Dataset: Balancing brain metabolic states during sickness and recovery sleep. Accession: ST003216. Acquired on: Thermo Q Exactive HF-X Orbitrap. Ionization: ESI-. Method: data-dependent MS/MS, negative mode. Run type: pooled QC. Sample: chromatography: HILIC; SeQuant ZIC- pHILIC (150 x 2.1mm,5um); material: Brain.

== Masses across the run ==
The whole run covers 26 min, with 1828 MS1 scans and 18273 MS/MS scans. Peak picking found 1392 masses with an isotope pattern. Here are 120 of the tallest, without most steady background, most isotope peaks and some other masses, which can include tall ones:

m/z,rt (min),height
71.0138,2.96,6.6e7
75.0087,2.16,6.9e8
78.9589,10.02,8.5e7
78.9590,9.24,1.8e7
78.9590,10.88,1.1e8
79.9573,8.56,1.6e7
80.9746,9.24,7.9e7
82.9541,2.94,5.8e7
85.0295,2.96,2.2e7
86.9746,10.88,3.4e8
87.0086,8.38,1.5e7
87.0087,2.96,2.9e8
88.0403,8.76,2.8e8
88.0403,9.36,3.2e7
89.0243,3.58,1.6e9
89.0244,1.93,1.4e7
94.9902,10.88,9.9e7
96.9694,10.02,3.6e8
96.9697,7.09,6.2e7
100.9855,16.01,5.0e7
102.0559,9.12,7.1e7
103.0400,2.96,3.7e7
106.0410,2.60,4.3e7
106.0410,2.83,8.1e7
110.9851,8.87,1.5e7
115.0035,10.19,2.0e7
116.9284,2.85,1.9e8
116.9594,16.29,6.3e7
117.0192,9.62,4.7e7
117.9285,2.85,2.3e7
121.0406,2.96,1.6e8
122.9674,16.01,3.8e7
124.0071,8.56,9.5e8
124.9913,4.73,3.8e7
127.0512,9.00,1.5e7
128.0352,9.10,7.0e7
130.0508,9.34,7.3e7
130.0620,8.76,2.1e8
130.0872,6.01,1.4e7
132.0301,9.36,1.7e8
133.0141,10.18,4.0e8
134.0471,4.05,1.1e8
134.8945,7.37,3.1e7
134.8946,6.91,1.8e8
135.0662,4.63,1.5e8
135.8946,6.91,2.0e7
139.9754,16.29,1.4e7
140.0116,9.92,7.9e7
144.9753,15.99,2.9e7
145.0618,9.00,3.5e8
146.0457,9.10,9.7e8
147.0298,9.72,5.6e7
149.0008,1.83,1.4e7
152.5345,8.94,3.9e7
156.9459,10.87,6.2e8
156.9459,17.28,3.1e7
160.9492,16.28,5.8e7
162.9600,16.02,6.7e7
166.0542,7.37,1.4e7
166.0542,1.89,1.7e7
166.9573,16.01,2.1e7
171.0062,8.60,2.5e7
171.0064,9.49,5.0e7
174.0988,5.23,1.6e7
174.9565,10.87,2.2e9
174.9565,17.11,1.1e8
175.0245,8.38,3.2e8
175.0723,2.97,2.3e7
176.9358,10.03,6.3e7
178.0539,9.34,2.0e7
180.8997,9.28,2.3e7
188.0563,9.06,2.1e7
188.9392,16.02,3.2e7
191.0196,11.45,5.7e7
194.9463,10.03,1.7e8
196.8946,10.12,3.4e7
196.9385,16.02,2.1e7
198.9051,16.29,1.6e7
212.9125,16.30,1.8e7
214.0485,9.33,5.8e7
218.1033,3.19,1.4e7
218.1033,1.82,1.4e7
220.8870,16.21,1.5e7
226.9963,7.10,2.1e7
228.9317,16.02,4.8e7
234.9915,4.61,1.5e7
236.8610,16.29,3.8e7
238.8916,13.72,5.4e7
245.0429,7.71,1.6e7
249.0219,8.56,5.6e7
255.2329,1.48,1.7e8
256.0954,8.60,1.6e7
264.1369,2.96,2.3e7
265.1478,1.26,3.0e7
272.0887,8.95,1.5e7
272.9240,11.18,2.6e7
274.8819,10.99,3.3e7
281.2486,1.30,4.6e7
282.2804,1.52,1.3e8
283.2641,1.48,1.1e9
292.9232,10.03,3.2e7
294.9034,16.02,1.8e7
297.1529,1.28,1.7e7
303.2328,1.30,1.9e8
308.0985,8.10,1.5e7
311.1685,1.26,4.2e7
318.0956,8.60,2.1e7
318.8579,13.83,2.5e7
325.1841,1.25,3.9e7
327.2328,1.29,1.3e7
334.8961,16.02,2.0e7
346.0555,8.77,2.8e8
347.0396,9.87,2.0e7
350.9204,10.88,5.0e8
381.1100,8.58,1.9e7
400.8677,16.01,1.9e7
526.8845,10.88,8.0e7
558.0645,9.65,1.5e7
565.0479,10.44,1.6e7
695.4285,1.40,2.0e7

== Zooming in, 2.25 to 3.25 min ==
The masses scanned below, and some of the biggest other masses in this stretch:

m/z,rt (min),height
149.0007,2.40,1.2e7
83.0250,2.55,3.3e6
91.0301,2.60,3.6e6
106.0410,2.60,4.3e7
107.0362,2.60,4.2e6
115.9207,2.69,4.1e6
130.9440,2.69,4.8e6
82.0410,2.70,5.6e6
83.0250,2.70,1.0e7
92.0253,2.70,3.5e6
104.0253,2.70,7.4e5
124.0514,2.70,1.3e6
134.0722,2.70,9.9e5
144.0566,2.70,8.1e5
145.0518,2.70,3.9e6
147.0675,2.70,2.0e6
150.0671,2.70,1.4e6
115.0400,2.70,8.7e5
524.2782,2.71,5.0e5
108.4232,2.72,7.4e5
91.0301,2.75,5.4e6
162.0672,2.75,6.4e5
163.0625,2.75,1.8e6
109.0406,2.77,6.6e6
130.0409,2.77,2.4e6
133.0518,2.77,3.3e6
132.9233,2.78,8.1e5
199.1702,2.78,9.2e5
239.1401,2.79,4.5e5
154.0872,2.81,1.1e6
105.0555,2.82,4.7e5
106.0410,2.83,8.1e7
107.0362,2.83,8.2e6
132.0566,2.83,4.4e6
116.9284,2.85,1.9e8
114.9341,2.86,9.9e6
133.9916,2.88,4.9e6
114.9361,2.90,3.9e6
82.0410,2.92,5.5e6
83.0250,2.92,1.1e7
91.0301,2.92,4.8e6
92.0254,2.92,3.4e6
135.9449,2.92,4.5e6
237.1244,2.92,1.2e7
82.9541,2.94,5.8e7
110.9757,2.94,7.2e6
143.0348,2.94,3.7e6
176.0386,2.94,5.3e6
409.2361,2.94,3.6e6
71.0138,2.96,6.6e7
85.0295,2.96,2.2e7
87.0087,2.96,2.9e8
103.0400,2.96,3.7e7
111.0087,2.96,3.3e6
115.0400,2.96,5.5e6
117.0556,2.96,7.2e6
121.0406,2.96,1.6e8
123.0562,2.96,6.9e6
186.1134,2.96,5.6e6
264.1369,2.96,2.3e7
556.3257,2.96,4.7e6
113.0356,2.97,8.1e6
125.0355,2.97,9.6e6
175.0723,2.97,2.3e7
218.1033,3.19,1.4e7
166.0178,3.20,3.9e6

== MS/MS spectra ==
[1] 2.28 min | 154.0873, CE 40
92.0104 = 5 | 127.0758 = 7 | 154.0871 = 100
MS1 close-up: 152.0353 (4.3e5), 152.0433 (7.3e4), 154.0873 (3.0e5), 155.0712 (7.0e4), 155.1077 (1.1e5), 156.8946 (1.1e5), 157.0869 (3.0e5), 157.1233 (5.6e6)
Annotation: C8H12NO2-; most likely C8H13NO2 as [M-H]-. No structure assigned. This scan alone may not settle the call.
Peaks: 154.0871: precursor | 127.0758: C7H11O2- (HCN lost)

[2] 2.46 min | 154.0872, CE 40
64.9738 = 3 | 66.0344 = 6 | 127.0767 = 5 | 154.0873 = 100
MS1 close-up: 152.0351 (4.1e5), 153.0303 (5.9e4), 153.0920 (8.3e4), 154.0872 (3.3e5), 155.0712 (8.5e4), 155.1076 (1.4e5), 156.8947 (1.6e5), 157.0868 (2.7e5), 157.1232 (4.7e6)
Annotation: C8H12NO2-; most likely C8H13NO2 as [M-H]-. No structure assigned.
Peaks: 154.0873: precursor | 127.0767: C7H11O2- (HCN lost) | 66.0344: C4H4N- (C4H8O2 lost)

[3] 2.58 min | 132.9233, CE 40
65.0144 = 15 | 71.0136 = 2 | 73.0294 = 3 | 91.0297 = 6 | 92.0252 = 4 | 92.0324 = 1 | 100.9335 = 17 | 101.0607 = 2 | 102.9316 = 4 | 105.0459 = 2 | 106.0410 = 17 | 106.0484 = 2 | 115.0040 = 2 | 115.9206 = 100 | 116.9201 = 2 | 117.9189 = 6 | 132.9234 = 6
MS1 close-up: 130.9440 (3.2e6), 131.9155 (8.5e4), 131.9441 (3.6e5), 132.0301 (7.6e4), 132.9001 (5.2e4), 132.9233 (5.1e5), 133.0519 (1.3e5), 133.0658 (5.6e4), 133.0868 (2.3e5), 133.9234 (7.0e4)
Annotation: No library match. No formula scored well.

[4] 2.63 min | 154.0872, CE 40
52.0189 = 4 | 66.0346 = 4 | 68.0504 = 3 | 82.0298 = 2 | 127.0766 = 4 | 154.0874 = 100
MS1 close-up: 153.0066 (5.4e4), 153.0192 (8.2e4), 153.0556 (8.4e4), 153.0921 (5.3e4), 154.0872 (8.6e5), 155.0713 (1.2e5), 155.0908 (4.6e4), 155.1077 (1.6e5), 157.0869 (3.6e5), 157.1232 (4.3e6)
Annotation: C8H12NO2-; most likely C8H13NO2 as [M-H]-. No structure assigned.
Peaks: 154.0874: precursor | 127.0766: C7H11O2- (HCN lost) | 82.0298: C4H4NO- (C4H8O lost) | 68.0504: C4H6N- (C4H6O2 lost) | 66.0346: C4H4N- (C4H8O2 lost) | 52.0189: C3H2N-

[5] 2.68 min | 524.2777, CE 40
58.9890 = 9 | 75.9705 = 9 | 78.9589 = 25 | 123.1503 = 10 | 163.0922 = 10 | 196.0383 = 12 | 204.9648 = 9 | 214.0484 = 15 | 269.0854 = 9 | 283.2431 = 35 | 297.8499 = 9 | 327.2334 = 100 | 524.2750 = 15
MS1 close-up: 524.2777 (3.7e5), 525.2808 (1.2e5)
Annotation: Fragments are those of a lysophosphatidylethanolamine. Mass fits LPE 22:6, C27H44NO7P, as [M-H]-. The chain is known only by its carbons and double bonds.
Peaks: 524.2750: precursor | 327.2334: C22H31O2- | 283.2431: C21H31- | 214.0484: C5H13NO6P- | 196.0383: C5H11NO5P- | 78.9589: O3P-

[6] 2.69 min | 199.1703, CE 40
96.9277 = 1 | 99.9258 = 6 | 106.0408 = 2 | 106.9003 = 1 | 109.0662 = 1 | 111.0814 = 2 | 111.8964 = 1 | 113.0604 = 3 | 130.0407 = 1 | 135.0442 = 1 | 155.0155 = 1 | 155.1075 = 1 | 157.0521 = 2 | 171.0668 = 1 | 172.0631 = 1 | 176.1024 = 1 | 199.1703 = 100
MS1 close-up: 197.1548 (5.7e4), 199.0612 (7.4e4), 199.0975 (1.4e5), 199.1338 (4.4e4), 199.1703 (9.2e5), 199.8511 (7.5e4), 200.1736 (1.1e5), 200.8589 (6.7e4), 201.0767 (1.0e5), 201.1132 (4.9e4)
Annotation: Ion formula C12H23O2-; adduct and structure open.

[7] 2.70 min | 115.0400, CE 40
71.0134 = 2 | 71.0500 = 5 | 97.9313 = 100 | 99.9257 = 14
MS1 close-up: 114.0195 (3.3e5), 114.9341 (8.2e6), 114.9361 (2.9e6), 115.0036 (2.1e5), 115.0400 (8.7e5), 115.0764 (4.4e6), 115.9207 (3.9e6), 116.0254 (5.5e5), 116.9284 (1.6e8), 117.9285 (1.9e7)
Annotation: C5H7O3-; most likely C5H8O3 as [M-H]-. No structure assigned. The spectrum may be mixed.

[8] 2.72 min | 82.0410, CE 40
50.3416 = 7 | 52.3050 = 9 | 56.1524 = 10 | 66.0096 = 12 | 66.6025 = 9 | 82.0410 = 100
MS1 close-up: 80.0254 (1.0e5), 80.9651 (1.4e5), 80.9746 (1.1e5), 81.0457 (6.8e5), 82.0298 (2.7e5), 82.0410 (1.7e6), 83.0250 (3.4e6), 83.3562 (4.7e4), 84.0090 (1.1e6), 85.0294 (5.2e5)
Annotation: Ion formula C3H4N3-; adduct and structure open. This scan alone may not settle the call.

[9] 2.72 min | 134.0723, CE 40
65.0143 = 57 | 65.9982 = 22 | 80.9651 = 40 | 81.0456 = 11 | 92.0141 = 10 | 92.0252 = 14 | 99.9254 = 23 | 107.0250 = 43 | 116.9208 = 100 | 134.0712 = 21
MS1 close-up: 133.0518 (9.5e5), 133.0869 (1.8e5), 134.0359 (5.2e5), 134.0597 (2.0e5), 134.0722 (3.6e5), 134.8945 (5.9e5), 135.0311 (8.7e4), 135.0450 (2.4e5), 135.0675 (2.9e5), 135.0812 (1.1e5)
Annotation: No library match. No formula scored well. The spectrum may be mixed.

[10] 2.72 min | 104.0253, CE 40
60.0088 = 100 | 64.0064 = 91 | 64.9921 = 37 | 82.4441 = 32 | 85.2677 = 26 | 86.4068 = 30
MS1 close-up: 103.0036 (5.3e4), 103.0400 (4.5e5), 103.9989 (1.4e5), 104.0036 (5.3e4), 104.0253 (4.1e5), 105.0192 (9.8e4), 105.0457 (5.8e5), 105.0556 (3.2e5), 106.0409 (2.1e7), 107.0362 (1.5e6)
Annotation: C5H2N3-; most likely C5H3N3 as [M-H]-. No structure assigned. Much of the strong signal is not assigned to this ion.

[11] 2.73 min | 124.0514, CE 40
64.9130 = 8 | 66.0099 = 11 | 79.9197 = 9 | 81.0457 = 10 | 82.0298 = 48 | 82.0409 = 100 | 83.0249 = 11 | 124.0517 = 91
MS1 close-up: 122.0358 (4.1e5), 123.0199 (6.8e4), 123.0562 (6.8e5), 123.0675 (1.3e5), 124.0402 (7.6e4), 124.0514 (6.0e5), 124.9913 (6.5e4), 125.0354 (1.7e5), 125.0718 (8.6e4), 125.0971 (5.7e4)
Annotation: C5H6N3O-; most likely C5H7N3O as [M-H]-. No structure assigned. This scan alone may not settle the call.
Peaks: 124.0517: precursor | 83.0249: C3H3N2O- (C2H3N lost) | 82.0409: C3H4N3- (C2H2O lost) | 82.0298: C4H4NO- (CH2N2 lost) | 81.0457: C4H5N2- (HNCO lost)

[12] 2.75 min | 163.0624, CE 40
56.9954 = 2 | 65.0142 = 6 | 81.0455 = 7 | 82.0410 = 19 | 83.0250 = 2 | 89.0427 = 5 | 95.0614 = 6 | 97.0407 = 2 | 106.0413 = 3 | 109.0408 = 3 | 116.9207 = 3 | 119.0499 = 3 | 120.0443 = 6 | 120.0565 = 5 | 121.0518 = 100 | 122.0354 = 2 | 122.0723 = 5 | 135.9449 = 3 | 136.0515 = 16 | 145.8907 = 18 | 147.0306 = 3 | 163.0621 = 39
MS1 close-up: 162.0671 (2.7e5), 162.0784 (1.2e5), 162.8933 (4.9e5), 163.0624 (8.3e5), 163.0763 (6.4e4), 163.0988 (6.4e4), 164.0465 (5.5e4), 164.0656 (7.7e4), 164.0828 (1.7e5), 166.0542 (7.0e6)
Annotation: Ion formula C7H7N4O-; adduct and structure open. This scan alone may not settle the call.
Peaks: 163.0621: precursor | 136.0515: C6H6N3O- (HCN lost) | 121.0518: C5H5N4- (C2H2O lost) | 120.0565: C6H6N3- (HNCO lost) | 95.0614: C5H7N2- (C2N2O lost) | 82.0410: C3H4N3- (C4H3NO lost) | 81.0455: C4H5N2- (C3H2N2O lost) | 65.0142: C3HN2- (C4H6N2O lost)

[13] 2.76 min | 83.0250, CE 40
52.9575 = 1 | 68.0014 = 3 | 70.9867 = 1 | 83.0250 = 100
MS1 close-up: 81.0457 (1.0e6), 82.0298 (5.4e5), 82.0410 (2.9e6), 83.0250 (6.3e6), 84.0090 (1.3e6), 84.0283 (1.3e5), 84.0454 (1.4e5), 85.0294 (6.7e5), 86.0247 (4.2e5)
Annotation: C3H3N2O-; most likely C3H4N2O as [M-H]-. No structure assigned.
Peaks: 83.0250: precursor | 68.0014: C2N2O-•
Candidates for C3H4N2O [M-H]-, with the chance of each: 1,3-Dihydroimidazol-2-one, O=c1[nH]cc[nH]1 (14%) | none of these (86%)

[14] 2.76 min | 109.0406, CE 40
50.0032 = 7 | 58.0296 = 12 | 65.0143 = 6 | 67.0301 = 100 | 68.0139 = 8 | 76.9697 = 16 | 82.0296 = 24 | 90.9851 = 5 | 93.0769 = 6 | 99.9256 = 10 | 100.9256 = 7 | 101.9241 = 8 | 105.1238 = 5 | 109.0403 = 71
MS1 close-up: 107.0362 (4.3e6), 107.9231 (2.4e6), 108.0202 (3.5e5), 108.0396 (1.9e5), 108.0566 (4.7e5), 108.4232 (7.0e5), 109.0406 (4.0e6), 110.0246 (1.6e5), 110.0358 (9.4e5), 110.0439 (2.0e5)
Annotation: C5H5N2O-; most likely C5H6N2O as [M-H]-. No structure assigned.
Peaks: 109.0403: precursor | 82.0296: C4H4NO- (HCN lost) | 68.0139: C3H2NO- (C2H3N lost) | 67.0301: C3H3N2- (C2H2O lost) | 65.0143: C3HN2- (C2H4O lost) | 50.0032: C3N- (C2H5NO lost)
Candidates for C5H6N2O [M-H]-, with the chance of each: N-[(Z)-2-cyanoethenyl]acetamide, CC(=O)NC=CC#N (33%) | N-(1-cyanoethenyl)acetamide, C=C(C#N)NC(C)=O (12%) | 1-Acetylimidazole, CC(=O)n1ccnc1 (4%) | none of these (51%)

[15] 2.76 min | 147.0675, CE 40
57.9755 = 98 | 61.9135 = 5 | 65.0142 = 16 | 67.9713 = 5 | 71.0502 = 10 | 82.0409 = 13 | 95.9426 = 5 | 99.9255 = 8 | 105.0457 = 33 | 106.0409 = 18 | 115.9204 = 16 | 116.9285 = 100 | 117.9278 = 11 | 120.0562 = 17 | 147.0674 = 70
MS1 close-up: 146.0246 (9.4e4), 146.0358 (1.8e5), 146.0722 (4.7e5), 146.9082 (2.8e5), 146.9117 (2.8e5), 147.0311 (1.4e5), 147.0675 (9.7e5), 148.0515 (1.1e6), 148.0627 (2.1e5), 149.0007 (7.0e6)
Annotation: Tentative composition C7H7N4-. This scan alone may not settle the call.

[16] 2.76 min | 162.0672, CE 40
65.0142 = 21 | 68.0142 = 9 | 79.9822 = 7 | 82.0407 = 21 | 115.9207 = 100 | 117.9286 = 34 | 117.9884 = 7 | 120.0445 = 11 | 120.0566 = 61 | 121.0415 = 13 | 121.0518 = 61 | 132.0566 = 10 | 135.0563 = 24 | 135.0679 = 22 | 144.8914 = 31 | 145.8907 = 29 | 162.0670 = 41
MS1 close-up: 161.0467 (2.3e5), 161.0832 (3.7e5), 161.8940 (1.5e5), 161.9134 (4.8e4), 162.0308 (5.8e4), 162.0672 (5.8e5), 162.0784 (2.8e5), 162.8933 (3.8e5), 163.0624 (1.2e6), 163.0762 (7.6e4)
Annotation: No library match. No formula scored well. Mass differences fit HCN to 135.0563, C2H2O to 120.0566.

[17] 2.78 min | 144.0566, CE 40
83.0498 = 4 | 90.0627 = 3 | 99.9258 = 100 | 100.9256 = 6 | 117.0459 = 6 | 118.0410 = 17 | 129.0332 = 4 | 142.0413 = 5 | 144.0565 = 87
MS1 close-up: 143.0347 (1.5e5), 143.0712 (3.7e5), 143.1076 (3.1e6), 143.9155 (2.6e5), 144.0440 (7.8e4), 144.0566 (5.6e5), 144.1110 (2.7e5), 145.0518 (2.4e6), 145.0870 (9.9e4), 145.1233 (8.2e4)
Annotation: Tentative composition C8H6N3-. The spectrum may be mixed.

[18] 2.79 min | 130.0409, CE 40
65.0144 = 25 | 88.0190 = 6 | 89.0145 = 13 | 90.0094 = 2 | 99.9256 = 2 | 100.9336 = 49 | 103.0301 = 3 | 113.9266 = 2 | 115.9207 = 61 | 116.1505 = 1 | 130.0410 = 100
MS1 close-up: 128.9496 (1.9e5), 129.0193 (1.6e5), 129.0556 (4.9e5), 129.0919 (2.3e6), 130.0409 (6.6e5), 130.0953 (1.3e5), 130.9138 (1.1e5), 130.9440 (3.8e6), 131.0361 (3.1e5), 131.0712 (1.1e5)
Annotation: Tentative composition C7H4N3-. Another ion of the same compound would help confirm this.

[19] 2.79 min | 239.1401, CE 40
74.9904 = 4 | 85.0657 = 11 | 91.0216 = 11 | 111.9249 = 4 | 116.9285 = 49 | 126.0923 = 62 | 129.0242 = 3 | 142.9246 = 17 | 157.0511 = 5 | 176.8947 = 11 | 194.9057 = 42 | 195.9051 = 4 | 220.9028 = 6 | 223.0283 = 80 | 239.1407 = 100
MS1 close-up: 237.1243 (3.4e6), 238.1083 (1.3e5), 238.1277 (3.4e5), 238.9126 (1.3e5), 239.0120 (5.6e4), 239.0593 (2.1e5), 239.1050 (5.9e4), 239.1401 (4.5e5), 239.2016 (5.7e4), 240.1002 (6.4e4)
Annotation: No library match. No formula scored well. The spectrum may be mixed.

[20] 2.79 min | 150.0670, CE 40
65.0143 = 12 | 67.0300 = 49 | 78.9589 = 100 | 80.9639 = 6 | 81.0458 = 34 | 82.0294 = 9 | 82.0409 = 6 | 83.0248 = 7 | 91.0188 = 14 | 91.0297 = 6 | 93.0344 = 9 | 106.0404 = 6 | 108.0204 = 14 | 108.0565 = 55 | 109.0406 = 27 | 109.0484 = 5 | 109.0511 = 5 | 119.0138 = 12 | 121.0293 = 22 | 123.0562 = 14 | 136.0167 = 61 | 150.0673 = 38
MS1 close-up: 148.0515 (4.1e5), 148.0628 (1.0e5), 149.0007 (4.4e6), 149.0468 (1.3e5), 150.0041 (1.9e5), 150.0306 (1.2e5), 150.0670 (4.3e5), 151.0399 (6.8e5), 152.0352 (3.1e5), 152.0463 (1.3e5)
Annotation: Tentative composition C7H8N3O-.
Peaks: 150.0673: precursor | 123.0562: C6H7N2O- (HCN lost) | 109.0406: C5H5N2O- (C2H3N lost) | 108.0565: C5H6N3- (C2H2O lost) | 108.0204: C4H2N3O- (C3H6 lost) | 106.0404: C5H4N3- (C2H4O lost) | 93.0344: C6H5O- (CH3N3 lost) | 91.0297: C5H3N2- (C2H5NO lost) | 83.0248: C3H3N2O- (C4H5N lost) | 82.0409: C3H4N3- (C4H4O lost) | 82.0294: C4H4NO- (C3H4N2 lost) | 81.0458: C4H5N2- (C3H3NO lost) | 67.0300: C3H3N2- (C4H5NO lost) | 65.0143: C3HN2- (C4H7NO lost)

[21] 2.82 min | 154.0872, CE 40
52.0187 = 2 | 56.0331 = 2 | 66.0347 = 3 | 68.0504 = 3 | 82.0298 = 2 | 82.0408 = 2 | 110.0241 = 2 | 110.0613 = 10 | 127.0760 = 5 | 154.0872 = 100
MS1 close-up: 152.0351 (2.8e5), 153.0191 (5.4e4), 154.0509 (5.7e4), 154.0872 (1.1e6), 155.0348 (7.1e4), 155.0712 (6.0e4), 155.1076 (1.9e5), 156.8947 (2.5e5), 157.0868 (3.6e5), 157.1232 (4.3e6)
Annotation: C8H12NO2-; most likely C8H13NO2 as [M-H]-. No structure assigned.
Peaks: 154.0872: precursor | 127.0760: C7H11O2- (HCN lost) | 110.0613: C6H8NO- (C2H4O lost) | 110.0241: C5H4NO2- (C3H8 lost) | 82.0298: C4H4NO- (C4H8O lost) | 68.0504: C4H6N- (C4H6O2 lost) | 66.0347: C4H4N- (C4H8O2 lost) | 52.0187: C3H2N-

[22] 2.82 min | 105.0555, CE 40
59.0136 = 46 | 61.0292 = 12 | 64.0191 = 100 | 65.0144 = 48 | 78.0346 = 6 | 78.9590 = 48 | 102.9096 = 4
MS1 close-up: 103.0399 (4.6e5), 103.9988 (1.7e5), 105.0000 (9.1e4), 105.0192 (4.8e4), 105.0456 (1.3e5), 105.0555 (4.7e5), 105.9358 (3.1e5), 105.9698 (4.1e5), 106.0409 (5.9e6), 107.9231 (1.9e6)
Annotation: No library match. No formula scored well. Mass differences fit C2H6O to 59.0136.

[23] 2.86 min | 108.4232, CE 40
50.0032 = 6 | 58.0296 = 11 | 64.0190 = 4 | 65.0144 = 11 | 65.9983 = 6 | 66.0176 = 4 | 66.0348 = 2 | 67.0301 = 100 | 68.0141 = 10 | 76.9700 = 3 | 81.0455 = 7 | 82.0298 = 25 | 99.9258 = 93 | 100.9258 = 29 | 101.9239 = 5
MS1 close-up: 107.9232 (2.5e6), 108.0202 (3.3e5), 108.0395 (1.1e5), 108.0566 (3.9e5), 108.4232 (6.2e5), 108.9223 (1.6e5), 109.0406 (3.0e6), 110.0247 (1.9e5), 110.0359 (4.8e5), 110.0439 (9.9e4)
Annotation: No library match. No formula scored well. The spectrum may be mixed.

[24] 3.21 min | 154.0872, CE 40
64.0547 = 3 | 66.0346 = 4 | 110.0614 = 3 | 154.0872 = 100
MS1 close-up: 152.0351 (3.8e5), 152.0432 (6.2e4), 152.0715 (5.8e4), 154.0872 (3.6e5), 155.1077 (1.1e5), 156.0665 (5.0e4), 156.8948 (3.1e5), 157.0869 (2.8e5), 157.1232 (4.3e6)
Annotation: C8H12NO2-; most likely C8H13NO2 as [M-H]-. No structure assigned.
Peaks: 154.0872: precursor | 110.0614: C6H8NO- (C2H4O lost) | 66.0346: C4H4N- (C4H8O2 lost)

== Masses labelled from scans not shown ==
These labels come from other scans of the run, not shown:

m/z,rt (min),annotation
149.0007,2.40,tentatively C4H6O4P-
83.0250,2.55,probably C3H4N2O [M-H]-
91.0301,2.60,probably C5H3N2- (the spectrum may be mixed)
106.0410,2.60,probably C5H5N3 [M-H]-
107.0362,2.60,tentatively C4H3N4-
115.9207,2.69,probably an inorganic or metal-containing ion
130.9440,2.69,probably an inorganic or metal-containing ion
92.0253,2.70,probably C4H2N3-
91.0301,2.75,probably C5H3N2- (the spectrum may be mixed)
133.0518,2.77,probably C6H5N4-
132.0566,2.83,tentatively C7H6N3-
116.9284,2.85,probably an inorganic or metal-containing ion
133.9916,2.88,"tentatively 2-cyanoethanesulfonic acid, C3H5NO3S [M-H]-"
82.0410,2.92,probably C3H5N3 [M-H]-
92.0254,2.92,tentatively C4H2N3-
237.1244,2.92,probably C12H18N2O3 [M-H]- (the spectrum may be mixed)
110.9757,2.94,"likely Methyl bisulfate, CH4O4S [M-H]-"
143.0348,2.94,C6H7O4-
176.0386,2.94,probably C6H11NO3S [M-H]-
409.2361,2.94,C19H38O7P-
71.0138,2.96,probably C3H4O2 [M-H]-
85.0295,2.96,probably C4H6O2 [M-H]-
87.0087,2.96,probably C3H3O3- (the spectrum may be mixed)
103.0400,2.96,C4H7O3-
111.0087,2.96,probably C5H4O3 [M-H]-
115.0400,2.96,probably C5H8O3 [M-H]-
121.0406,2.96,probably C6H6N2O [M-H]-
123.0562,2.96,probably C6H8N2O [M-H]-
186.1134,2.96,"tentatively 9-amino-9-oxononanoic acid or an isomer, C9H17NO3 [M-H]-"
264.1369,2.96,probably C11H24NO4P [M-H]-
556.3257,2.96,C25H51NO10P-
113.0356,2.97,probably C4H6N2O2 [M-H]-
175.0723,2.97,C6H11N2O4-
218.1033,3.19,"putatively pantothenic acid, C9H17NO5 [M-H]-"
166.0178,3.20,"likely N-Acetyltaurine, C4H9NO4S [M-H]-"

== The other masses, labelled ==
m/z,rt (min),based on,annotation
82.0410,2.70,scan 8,probably C3H4N3-
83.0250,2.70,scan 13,probably C3H4N2O [M-H]-
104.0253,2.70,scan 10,probably C5H3N3 [M-H]- (the spectrum may be mixed)
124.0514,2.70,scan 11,probably C5H7N3O [M-H]-
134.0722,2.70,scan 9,no label
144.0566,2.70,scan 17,tentatively C8H6N3- (the spectrum may be mixed)
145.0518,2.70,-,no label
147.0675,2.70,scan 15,tentatively C7H7N4-
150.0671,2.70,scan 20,tentatively C7H8N3O-
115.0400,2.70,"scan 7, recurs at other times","probably C5H8O3 [M-H]- (the spectrum may be mixed) (perhaps background, or a peak's tail)"
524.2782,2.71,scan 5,"LPE 22:6, C27H44NO7P [M-H]-"
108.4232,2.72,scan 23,no label
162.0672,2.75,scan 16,no label
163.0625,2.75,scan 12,probably C7H7N4O-
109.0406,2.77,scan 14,probably C5H6N2O [M-H]-
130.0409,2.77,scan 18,tentatively C7H4N3-
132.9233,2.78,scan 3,no label
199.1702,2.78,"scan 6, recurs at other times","probably C12H23O2- (perhaps background, or a peak's tail)"
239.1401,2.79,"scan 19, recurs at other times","no label (perhaps background, or a peak's tail)"
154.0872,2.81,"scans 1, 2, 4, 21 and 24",probably C8H13NO2 [M-H]-
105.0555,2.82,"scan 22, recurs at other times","no label (perhaps background, or a peak's tail)"
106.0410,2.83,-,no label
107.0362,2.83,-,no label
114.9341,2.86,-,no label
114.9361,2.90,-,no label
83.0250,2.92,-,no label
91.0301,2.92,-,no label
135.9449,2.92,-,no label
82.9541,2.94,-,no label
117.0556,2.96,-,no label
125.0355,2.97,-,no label